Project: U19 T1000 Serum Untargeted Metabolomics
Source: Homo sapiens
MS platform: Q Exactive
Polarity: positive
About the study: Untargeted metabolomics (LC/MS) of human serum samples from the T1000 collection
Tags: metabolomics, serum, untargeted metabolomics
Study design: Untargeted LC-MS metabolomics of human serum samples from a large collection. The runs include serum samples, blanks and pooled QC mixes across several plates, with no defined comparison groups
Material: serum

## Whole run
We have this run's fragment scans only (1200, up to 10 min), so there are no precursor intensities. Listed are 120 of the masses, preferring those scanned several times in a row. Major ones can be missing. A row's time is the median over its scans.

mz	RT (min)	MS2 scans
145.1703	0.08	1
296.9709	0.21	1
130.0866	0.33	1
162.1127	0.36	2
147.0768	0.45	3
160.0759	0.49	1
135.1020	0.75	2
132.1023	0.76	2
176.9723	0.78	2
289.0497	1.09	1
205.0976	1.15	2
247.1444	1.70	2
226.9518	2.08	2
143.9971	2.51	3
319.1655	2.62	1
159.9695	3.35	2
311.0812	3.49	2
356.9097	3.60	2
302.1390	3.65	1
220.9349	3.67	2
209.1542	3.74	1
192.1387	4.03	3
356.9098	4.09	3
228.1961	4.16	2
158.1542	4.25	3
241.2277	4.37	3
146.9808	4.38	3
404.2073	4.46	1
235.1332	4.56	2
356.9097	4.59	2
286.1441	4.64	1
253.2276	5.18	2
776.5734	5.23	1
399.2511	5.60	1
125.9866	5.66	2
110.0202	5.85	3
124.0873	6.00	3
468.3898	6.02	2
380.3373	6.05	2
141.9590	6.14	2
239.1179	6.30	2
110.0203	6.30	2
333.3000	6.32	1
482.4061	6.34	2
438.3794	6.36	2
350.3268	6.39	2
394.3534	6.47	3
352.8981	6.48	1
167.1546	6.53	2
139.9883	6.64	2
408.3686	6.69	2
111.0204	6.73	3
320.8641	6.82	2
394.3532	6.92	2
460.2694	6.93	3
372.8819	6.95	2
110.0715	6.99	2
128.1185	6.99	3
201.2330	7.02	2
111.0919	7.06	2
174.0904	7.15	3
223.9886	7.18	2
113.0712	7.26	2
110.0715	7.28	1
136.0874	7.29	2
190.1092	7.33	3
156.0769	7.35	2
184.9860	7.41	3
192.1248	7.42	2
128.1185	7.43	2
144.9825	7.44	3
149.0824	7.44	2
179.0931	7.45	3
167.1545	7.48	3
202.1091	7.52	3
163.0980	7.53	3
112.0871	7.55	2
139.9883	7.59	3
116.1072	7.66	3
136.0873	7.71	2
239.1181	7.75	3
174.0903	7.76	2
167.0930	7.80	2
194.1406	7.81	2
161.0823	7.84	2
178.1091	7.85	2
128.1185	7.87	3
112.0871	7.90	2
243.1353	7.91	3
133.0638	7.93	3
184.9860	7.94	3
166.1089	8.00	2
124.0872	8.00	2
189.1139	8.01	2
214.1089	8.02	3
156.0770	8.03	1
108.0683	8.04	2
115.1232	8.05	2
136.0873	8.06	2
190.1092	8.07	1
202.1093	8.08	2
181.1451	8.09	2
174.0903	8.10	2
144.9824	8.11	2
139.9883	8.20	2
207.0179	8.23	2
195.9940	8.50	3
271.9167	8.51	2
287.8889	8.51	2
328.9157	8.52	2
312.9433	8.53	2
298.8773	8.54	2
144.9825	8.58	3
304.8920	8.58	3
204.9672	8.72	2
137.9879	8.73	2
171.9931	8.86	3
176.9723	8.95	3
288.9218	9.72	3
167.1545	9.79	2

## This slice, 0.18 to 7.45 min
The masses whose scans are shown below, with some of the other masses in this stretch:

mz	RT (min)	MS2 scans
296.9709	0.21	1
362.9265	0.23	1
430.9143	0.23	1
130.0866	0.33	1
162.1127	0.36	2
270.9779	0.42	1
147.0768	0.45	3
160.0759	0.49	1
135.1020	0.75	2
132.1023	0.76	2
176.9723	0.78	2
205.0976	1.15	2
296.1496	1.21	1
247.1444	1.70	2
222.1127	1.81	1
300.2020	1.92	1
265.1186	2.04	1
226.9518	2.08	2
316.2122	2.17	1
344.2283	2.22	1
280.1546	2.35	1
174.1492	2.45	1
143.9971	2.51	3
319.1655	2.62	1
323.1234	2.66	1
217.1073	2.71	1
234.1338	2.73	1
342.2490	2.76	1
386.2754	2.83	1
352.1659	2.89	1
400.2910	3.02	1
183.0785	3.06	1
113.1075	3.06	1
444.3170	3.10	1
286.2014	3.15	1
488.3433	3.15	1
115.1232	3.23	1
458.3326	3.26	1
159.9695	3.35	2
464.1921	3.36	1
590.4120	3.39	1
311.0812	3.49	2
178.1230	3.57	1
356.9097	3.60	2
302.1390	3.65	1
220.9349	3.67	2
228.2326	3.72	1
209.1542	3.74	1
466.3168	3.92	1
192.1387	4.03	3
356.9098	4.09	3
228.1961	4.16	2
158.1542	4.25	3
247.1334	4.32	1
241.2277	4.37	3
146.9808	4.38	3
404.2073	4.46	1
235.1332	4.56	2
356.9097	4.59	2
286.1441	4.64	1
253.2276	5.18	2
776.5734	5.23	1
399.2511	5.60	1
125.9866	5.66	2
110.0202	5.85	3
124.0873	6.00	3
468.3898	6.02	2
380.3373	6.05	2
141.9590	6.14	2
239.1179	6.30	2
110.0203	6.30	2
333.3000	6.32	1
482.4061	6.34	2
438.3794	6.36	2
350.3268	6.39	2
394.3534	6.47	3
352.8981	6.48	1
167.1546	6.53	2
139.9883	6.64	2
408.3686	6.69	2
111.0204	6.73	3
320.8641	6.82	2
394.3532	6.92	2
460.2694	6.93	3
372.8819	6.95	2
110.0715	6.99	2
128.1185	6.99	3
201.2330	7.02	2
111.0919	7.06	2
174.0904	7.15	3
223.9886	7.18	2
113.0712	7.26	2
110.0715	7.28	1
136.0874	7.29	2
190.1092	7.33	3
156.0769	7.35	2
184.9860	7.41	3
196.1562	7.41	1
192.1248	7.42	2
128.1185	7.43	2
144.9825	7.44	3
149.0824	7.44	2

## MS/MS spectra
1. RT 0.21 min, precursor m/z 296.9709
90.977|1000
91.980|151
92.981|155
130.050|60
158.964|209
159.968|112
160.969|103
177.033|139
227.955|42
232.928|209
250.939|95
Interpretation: Likely inorganic or metal-containing ion.

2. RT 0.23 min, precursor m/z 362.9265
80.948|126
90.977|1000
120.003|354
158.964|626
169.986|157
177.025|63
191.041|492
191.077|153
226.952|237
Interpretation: Likely salt cluster ion.

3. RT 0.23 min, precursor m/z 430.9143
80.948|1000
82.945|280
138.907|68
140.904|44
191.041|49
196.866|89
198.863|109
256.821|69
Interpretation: Likely salt cluster ion.

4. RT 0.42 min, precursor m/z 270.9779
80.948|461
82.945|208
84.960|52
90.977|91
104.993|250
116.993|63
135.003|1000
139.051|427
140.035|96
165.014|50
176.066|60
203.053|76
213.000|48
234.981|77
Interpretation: Not annotated.

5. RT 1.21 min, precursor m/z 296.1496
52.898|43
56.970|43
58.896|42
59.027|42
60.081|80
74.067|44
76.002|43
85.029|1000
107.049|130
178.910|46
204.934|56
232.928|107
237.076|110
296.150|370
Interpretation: Mass differences fit C3H9N to 237.076. Tentative formulas, best first: C15H22NO5+ 0.60. Under C15H22NO5+: assigned ions: 237.076 C12H13O5+, 107.049 C7H7O+, 85.029 C4H5O2+, 60.081 C3H10N+.

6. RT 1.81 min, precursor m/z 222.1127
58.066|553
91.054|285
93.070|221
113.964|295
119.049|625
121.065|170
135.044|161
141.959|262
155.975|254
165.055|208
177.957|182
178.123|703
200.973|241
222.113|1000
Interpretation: Ion formula C12H16NO3+; adduct and structure open.
Peak formulas, by exact mass: 222.113 C12H16NO3+ (precursor) | 178.123 C11H16NO+ (loss of CO2) | 165.055 C9H9O3+ (loss of C3H7N) | 135.044 C8H7O2+ (loss of C4H9NO) | 121.065 C8H9O+ | 119.049 C8H7O+ | 93.070 C7H9+ | 91.054 C7H7+ | 58.066 C3H8N+

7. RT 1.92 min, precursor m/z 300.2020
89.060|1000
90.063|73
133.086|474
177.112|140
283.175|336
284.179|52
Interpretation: Best structure, with high confidence: Hexaethylene glycol, OCCOCCOCCOCCOCCOCCO (C12H26O7, [M+NH4]+).
Chance of each structure for C12H26O7 [M+NH4]+: Hexaethylene glycol, OCCOCCOCCOCCOCCOCCO 0.93 | other 0.07
Peak formulas, by exact mass: 283.175 C12H27O7+ (loss of NH3) | 133.086 C6H13O3+ (piece *CCOCCOCCO) | 89.060 C4H9O2+ (piece *CCOCCO)

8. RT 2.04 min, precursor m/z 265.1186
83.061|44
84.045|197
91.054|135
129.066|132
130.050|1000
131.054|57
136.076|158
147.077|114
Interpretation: [M+H]+ of Phenylacetylglutamine (C13H16N2O4); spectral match. NC(=O)CCC(NC(=O)Cc1ccccc1)C(=O)O Stereochemistry is not determined. Belongs to Organic acids and derivatives > Carboxylic acids and derivatives.
Peak formulas, by exact mass: 147.077 C5H11N2O3+ (piece *NC(CCC(N)=O)C(=O)O) | 136.076 C8H10NO+ (piece *NC(=O)Cc1ccccc1) | 130.050 C5H8NO3+ (piece *C(CCC(N)=O)C(=O)O) | 129.066 C5H9N2O2+ | 91.054 C7H7+ benzyl/tropylium | 84.045 C4H6NO+ | 83.061 C4H7N2+

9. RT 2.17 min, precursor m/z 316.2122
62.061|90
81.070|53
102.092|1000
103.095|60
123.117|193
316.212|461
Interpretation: Ion C16H30NO5+, likely [M+H]+ of C16H29NO5; structure open.
Chance of each structure for C16H29NO5 [M+H]+: COC(=O)CCC(=O)OCCN1C(C)(C)CC(O)CC1(C)C 0.11 | CC1(C)CC(OC(=O)CCCC(=O)O)CC(C)(C)N1CCO (in silico) 0.03 | COC(=O)CCC(=O)OC1CC(C)(C)N(CCO)C(C)(C)C1 (in silico) 0.03 | other 0.83
Peak formulas, by exact mass: 316.212 C16H30NO5+ (precursor) | 123.117 C9H15+ | 102.092 C5H12NO+ | 81.070 C6H9+ | 62.061 C2H8NO+

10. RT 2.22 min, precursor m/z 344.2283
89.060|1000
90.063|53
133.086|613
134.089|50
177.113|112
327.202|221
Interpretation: Best structure, with high confidence: heptaethylene glycol, OCCOCCOCCOCCOCCOCCOCCO (C14H30O8, [M+NH4]+). Class: Organooxygen compounds.
Chance of each structure for C14H30O8 [M+NH4]+: heptaethylene glycol, OCCOCCOCCOCCOCCOCCOCCO 0.96 | other 0.04
Peak formulas, by exact mass: 327.202 C14H31O8+ (loss of NH3) | 177.113 C8H17O4+ (piece *CCOCCOCCOCCO) | 133.086 C6H13O3+ (piece *CCOCCOCCO) | 89.060 C4H9O2+ (piece *CCOCCO)

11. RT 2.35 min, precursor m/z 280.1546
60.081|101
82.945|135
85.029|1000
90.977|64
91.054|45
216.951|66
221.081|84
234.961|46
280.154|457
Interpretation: Ion formula C15H22NO4+; adduct and structure open. Class: Fatty Acyls.
Peak formulas, by exact mass: 280.154 C15H22NO4+ (precursor) | 221.081 C12H13O4+ (loss of C3H9N) | 91.054 C7H7+ | 85.029 C4H5O2+ | 60.081 C3H10N+

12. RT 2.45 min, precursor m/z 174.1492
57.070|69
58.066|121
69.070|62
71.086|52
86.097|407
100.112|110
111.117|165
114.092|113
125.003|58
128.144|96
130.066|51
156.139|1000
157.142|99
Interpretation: Ion C9H20NO2+, likely [M+H]+ of C9H19NO2; structure open.
Peak formulas, by exact mass: 156.139 C9H18NO+ (loss of H2O) | 128.144 C8H18N+ (loss of CH2O2) | 114.092 C6H12NO+ (loss of C3H8O) | 111.117 C8H15+ (loss of CH5NO2) | 100.112 C6H14N+ (loss of C3H6O2) | 86.097 C5H12N+ (loss of C4H8O2) | 71.086 C5H11+ | 69.070 C5H9+ | 58.066 C3H8N+ | 57.070 C4H9+

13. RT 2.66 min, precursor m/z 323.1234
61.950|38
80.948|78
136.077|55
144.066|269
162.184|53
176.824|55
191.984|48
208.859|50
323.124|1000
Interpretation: Small ions: 144.066 C6H10NO3+, 136.077 C8H10NO+. Often a marker: 136.077 (tyrosine immonium); isomers are possible. Tentative formulas, best first: C15H19N2O6+ 0.10.

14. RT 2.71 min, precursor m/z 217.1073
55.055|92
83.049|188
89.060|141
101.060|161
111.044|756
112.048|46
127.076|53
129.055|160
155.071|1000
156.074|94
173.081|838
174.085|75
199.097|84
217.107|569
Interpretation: Ion formula C10H17O5+; adduct and structure open.
Peak formulas, by exact mass: 217.107 C10H17O5+ (precursor) | 199.097 C10H15O4+ (loss of H2O) | 173.081 C8H13O4+ (loss of C2H4O) | 155.071 C8H11O3+ (loss of C2H6O2) | 129.055 C6H9O3+ (loss of C4H8O2) | 127.076 C7H11O2+ (loss of C3H6O3) | 111.044 C6H7O2+ | 101.060 C5H9O2+ | 89.060 C4H9O2+ | 83.049 C5H7O+ | 55.055 C4H7+

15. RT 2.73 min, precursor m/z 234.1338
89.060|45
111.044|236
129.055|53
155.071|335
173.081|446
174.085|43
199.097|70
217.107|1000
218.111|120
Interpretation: Ion formula C10H20NO5+; adduct and structure open.
Peak formulas, by exact mass: 217.107 C10H17O5+ (loss of NH3) | 199.097 C10H15O4+ (loss of H2O + NH3) | 173.081 C8H13O4+ (loss of C2H7NO) | 155.071 C8H11O3+ | 129.055 C6H9O3+ | 111.044 C6H7O2+ | 89.060 C4H9O2+

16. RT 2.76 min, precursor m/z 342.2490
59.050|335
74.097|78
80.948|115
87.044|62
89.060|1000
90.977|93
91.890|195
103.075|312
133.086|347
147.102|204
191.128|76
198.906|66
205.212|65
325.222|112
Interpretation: Ion C15H36NO7+, likely [M+NH4]+ of C15H32O7; structure open. Class: Organooxygen compounds.
Chance of each structure for C15H32O7 [M+NH4]+: CCOCCOCCOCCOCCOCCOCCOC 0.11 | COCCOCCCOCCOCCOCCOCCOC (in silico) 0.08 | OCCCOCCCOCCCOCCOCCOCCO (in silico) 0.03 | other 0.78
Peak formulas, by exact mass: 325.222 C15H33O7+ (loss of NH3) | 147.102 C7H15O3+ | 133.086 C6H13O3+ | 103.075 C5H11O2+ | 89.060 C4H9O2+ | 87.044 C4H7O2+ | 59.050 C3H7O+

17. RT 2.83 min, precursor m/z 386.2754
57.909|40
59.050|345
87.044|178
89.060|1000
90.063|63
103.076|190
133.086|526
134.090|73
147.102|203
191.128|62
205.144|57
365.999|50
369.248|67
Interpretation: Ion C17H40NO8+, likely [M+NH4]+ of C17H36O8; structure open. Class: Organooxygen compounds.
Peak formulas, by exact mass: 369.248 C17H37O8+ (loss of NH3) | 205.144 C10H21O4+ | 191.128 C9H19O4+ | 147.102 C7H15O3+ | 133.086 C6H13O3+ | 103.076 C5H11O2+ | 89.060 C4H9O2+ | 87.044 C4H7O2+ | 59.050 C3H7O+

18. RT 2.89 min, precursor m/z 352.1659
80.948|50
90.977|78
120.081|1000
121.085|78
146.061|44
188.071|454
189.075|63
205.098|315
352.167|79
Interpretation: Putatively H-phe-trp-oh (C20H21N3O3, [M+H]+): c1[nH]c2ccccc2c1CC(NC(=O)C(N)Cc1ccccc1)C(=O)O.
Peak formulas, by exact mass: 352.167 C20H22N3O3+ (precursor) | 205.098 C11H13N2O2+ (piece *NC(Cc1c[nH]c2ccccc12)C(=O)O) | 188.071 C11H10NO2+ (piece *C(Cc1c[nH]c2ccccc12)C(=O)O) | 146.061 C9H8NO+ | 120.081 C8H10N+ phenylalanine immonium

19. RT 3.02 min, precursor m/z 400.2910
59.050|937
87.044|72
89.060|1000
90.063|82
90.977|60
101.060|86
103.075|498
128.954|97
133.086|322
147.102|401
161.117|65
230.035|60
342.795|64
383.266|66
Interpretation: Ion C18H42NO8+, likely [M+NH4]+ of C18H38O8; structure open. Class: Organooxygen compounds.
Peak formulas, by exact mass: 383.266 C18H39O8+ (loss of NH3) | 161.117 C8H17O3+ | 147.102 C7H15O3+ | 133.086 C6H13O3+ | 103.075 C5H11O2+ | 101.060 C5H9O2+ | 89.060 C4H9O2+ | 87.044 C4H7O2+ | 59.050 C3H7O+

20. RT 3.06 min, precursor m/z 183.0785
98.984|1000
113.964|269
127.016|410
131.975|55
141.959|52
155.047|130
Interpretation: Best structure, with high confidence: Triethyl phosphate, CCOP(=O)(OCC)OCC (C6H15O4P, [M+H]+).
Chance of each structure for C6H15O4P [M+H]+: Triethyl phosphate, CCOP(=O)(OCC)OCC 0.97 | other 0.03
Peak formulas, by exact mass: 155.047 C4H12O4P+ (loss of C2H4) | 127.016 C2H8O4P+ (loss of C4H8) | 98.984 H4O4P+ (loss of C6H12)

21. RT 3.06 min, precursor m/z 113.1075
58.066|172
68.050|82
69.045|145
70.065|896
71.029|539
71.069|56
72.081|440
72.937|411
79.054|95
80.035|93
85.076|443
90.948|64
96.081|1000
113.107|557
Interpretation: Ion formula C6H13N2+; adduct and structure open.
Peak formulas, by exact mass: 113.107 C6H13N2+ (precursor) | 96.081 C6H10N+ (loss of NH3) | 85.076 C4H9N2+ (loss of C2H4) | 72.081 C4H10N+ (loss of C2H3N) | 70.065 C4H8N+ (loss of C2H5N) | 69.045 C3H5N2+ (loss of C3H8) | 68.050 C4H6N+ (loss of C2H7N) | 58.066 C3H8N+ (loss of C3H5N)

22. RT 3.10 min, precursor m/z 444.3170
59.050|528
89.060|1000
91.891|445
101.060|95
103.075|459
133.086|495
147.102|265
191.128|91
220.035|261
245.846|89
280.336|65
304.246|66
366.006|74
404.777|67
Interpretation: Ion C20H46NO9+, likely [M+NH4]+ of C20H42O9; structure open.
Peak formulas, by exact mass: 191.128 C9H19O4+ | 147.102 C7H15O3+ | 133.086 C6H13O3+ | 103.075 C5H11O2+ | 101.060 C5H9O2+ | 89.060 C4H9O2+ | 59.050 C3H7O+

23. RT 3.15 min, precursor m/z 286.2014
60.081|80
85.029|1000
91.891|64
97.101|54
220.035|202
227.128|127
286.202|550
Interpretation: Lipid: CAR 8:1 (C15H27NO4, [M+H]+).
Peak formulas, by exact mass: 286.202 C15H28NO4+ (precursor) | 227.128 C12H19O4+ (loss of C3H9N) | 97.101 C7H13+ | 85.029 C4H5O2+ | 60.081 C3H10N+

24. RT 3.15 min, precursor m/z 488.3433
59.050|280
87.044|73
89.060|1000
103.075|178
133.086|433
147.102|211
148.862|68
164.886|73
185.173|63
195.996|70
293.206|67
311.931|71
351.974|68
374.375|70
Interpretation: Best ion formula, uncertain: C22H50NO10+. The call may need more than this one scan.
Peak formulas, by exact mass: 147.102 C7H15O3+ | 133.086 C6H13O3+ | 103.075 C5H11O2+ | 89.060 C4H9O2+ | 87.044 C4H7O2+ | 59.050 C3H7O+

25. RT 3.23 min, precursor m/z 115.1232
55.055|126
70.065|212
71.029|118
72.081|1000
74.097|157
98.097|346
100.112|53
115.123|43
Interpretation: Ion C6H15N2+, likely [M+H]+ of C6H14N2; structure open.
Chance of each structure for C6H14N2 [M+H]+: 2-(butylideneamino)ethanamine, CCCC=NCCN 0.11 | 2,3-dimethylpiperazine, CC1NCCNC1C 0.03 | other 0.86
Peak formulas, by exact mass: 115.123 C6H15N2+ (precursor) | 98.097 C6H12N+ (loss of NH3) | 74.097 C4H12N+ (loss of C2H3N) | 72.081 C4H10N+ (loss of C2H5N) | 70.065 C4H8N+ (loss of C2H7N) | 55.055 C4H7+ (loss of C2H8N2)

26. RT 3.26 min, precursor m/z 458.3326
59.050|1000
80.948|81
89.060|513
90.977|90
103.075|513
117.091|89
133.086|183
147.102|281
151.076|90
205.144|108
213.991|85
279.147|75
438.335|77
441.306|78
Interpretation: Ion C21H48NO9+, likely [M+NH4]+ of C21H44O9; structure open. Class: Organooxygen compounds.
Chance of each structure for C21H44O9 [M+NH4]+: CCCCOCCOCCOCCOCCOCCOCCOCCOCCOC 0.17 | other 0.83
Peak formulas, by exact mass: 441.306 C21H45O9+ (loss of NH3) | 205.144 C10H21O4+ | 151.076 C9H11O2+ | 147.102 C7H15O3+ | 133.086 C6H13O3+ | 117.091 C6H13O2+ | 103.075 C5H11O2+ | 89.060 C4H9O2+ | 59.050 C3H7O+

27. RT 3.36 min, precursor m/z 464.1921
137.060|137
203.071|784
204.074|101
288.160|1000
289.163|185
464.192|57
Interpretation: Ion C23H30NO9+, likely [M+H]+ of C23H29NO9; structure open.
Chance of each structure for C23H29NO9 [M+H]+: COc1cc(C=CC=CC(=O)N2CCCCC2)ccc1OC1OC(C(=O)O)C(O)C(O)C1O (in silico) 0.21 | COc1ccc(C=CC=CC(=O)N2CCCCC2)cc1OC1OC(C(=O)O)C(O)C(O)C1O (in silico) 0.03 | other 0.76
Peak formulas, by exact mass: 464.192 C23H30NO9+ (precursor) | 288.160 C17H22NO3+ | 203.071 C12H11O3+ | 137.060 C8H9O2+

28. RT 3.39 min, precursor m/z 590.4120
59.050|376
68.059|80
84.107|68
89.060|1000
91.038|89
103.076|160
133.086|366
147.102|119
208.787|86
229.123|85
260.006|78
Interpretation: Ion C27H60NO12+, likely [M+NH4]+ of C27H56O12; structure open. Class: Organooxygen compounds.
Peak formulas, by exact mass: 229.123 C15H17O2+ | 147.102 C7H15O3+ | 133.086 C6H13O3+ | 103.076 C5H11O2+ | 91.038 C3H7O3+ | 89.060 C4H9O2+ | 59.050 C3H7O+

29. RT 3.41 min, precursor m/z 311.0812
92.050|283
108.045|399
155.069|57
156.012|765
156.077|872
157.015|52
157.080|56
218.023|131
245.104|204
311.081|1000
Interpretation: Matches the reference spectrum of Sulfadimethoxine. Formula C12H14N4O4S, ion [M+H]+, structure COc1cc(NS(=O)(=O)c2ccc(N)cc2)nc(OC)n1. The spectrum does not separate it from Sulfadoxine (COc1ncnc(NS(=O)(=O)c2ccc(N)cc2)c1OC). Compound class: Benzene and substituted derivatives.
Peak formulas, by exact mass: 311.081 C12H15N4O4S+ (precursor) | 245.104 C12H13N4O2+ (loss of H2O2S) | 218.023 C6H8N3O4S+ (loss of C6H7N) | 156.077 C6H10N3O2+ | 156.012 C6H6NO2S+ | 108.045 C6H6NO+ | 92.050 C6H6N+

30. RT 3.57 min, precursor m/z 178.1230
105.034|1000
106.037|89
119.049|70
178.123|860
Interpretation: Ion formula C11H16NO+; adduct and structure open.
Peak formulas, by exact mass: 178.123 C11H16NO+ (precursor) | 119.049 C8H7O+ (loss of C3H9N) | 105.034 C7H5O+ (loss of C4H11N)

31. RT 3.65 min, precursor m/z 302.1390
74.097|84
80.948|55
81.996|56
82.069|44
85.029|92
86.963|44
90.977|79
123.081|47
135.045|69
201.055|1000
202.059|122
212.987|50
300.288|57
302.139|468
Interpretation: Ion formula C17H20NO4+; adduct and structure open. Class: Benzodioxoles. This scan alone may not settle the call.
Peak formulas, by exact mass: 302.139 C17H20NO4+ (precursor) | 201.055 C12H9O3+ | 135.045 C8H7O2+ | 123.081 C8H11O+ | 85.029 C4H5O2+ | 74.097 C4H12N+

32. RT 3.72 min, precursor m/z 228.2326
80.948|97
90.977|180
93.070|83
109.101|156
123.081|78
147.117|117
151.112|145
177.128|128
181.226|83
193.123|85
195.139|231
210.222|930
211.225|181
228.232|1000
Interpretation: Best ion formula, uncertain: C14H30NO+.
Peak formulas, by exact mass: 228.232 C14H30NO+ (precursor) | 210.222 C14H28N+ (loss of H2O) | 109.101 C8H13+ | 93.070 C7H9+

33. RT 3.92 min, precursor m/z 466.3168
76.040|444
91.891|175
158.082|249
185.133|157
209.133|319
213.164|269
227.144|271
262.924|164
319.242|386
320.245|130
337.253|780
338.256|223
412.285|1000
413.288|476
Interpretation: [M+H]+ of C26H43NO6; probably glycocholic acid, CC(CCC(=O)NCC(=O)O)C1CCC2C3C(O)CC4CC(O)CCC4(C)C3CC(O)C12C or a near isomer. Class: Steroids and steroid derivatives.
Peak formulas, by exact mass: 412.285 C26H38NO3+ (loss of 3 H2O) | 337.253 C24H33O+ | 319.242 C24H31+ | 227.144 C16H19O+ | 213.164 C16H21+ | 209.133 C16H17+ | 185.133 C14H17+ | 158.082 C7H12NO3+ | 76.040 C2H6NO2+

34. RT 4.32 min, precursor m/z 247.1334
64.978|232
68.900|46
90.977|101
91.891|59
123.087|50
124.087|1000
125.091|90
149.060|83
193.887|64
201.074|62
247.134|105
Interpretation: Best ion formula, uncertain: C15H19O3+. This scan alone may not settle the call.

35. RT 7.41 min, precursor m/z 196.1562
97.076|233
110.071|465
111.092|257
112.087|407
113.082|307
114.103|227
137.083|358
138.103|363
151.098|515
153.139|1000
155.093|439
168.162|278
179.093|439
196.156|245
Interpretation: Best ion formula, uncertain: C9H18N5+.
Peak formulas, by exact mass: 196.156 C9H18N5+ (precursor) | 151.098 C7H11N4+ (loss of C2H7N) | 138.103 C7H12N3+ (loss of C2H6N2) | 137.083 C6H9N4+ (loss of C3H9N) | 114.103 C5H12N3+ (loss of C4H6N2) | 113.082 C4H9N4+ (loss of C5H9N) | 112.087 C5H10N3+ (loss of C4H8N2) | 111.092 C6H11N2+ (loss of C3H7N3) | 110.071 C5H8N3+ (loss of C4H10N2) | 97.076 C5H9N2+ (loss of C4H9N3)

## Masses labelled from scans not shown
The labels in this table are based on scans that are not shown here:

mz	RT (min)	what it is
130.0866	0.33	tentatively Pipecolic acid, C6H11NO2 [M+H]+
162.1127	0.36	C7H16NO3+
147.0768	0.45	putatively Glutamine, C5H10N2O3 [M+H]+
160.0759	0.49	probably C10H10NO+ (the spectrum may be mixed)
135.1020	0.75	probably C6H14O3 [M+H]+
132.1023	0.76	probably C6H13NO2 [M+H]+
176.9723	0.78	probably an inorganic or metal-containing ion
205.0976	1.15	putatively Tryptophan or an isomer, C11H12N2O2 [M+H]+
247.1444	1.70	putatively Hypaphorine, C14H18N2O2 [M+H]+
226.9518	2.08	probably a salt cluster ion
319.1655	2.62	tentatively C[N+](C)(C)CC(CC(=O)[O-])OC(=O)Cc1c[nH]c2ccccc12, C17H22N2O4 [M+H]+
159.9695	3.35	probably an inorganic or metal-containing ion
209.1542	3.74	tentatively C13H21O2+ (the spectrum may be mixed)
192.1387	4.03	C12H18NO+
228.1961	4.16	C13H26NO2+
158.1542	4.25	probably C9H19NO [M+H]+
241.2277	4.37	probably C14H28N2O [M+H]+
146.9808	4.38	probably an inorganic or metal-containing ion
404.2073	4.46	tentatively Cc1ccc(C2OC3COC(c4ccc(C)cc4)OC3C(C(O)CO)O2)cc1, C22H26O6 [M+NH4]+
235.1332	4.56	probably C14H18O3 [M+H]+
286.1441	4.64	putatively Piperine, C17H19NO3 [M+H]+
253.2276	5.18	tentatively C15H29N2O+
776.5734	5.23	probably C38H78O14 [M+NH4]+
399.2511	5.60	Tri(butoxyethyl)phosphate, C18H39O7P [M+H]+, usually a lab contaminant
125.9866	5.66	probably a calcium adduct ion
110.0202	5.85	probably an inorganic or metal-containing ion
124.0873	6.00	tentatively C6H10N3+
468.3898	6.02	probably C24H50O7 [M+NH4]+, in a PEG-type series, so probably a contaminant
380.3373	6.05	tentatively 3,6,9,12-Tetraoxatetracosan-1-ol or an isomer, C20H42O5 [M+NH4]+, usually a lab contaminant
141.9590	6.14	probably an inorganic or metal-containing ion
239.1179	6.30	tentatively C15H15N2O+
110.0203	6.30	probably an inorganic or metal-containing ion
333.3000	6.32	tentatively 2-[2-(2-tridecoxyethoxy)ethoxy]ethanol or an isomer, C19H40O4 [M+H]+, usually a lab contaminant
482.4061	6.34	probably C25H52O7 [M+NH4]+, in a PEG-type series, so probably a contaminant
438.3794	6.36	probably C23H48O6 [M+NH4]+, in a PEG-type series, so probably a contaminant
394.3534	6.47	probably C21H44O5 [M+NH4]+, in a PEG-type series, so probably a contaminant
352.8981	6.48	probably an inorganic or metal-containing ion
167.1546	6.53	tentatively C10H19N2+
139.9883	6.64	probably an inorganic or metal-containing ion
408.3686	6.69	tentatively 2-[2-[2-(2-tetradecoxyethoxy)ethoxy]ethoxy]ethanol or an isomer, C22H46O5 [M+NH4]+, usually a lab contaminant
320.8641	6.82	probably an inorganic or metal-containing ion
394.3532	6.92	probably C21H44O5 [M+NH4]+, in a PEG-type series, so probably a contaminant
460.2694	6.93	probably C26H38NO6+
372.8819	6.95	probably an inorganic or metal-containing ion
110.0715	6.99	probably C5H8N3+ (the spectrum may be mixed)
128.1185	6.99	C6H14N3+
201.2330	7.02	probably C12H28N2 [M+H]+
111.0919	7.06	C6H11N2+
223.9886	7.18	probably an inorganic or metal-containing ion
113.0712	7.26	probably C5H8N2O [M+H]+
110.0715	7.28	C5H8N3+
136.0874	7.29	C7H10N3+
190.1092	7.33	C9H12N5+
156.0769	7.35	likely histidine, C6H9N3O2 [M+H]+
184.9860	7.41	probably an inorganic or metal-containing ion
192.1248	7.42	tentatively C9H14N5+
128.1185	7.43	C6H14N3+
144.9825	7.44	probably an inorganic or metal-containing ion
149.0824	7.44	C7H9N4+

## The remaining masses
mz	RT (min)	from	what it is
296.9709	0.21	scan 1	probably an inorganic or metal-containing ion
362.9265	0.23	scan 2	probably a salt cluster ion
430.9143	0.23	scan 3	probably a salt cluster ion
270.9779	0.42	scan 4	unlabelled
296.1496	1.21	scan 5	unlabelled
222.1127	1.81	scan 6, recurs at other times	C12H16NO3+ (perhaps background, or a peak's tail)
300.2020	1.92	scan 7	Hexaethylene glycol, C12H26O7 [M+NH4]+, usually a lab contaminant
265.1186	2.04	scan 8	putatively Phenylacetylglutamine, C13H16N2O4 [M+H]+
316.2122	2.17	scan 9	probably C16H29NO5 [M+H]+
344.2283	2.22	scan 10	heptaethylene glycol, C14H30O8 [M+NH4]+, usually a lab contaminant
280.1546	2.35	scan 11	C15H22NO4+
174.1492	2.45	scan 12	probably C9H19NO2 [M+H]+
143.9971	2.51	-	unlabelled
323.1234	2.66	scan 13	unlabelled
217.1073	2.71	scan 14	C10H17O5+
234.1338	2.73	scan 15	C10H20NO5+
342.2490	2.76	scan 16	probably C15H32O7 [M+NH4]+
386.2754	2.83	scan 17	probably C17H36O8 [M+NH4]+
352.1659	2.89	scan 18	putatively H-phe-trp-oh, C20H21N3O3 [M+H]+
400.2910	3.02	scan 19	probably C18H38O8 [M+NH4]+
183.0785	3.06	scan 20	Triethyl phosphate, C6H15O4P [M+H]+, usually a lab contaminant
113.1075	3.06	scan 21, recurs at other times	C6H13N2+ (perhaps background, or a peak's tail)
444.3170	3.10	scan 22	probably C20H42O9 [M+NH4]+
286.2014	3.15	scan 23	CAR 8:1, C15H27NO4 [M+H]+
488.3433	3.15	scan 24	tentatively C22H50NO10+
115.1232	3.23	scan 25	probably C6H14N2 [M+H]+
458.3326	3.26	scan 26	probably C21H44O9 [M+NH4]+
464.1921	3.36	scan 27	probably C23H29NO9 [M+H]+
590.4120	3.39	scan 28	probably C27H56O12 [M+NH4]+
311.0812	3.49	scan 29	putatively Sulfadimethoxine or an isomer, C12H14N4O4S [M+H]+, often an added standard
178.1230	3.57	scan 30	C11H16NO+
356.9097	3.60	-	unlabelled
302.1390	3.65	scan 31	probably C17H20NO4+
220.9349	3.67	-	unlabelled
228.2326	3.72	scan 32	tentatively C14H30NO+
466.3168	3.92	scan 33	likely glycocholic acid or an isomer, C26H43NO6 [M+H]+
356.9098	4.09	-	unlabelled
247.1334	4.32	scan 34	tentatively C15H19O3+
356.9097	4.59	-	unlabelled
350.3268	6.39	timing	probably [M+NH4]+ of the molecule that gives 333.3000 (tentatively 2-[2-(2-tridecoxyethoxy)ethoxy]ethanol or an isomer), usually a lab contaminant
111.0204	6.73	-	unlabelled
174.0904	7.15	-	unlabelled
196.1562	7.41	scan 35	tentatively C9H18N5+

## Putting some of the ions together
- At 6.32 min, 2 masses probably come from one molecule, tentatively 2-[2-(2-tridecoxyethoxy)ethoxy]ethanol or an isomer (C19H40O4), usually a lab contaminant: 333.3000 [M+H]+ and 350.3268 [M+NH4]+.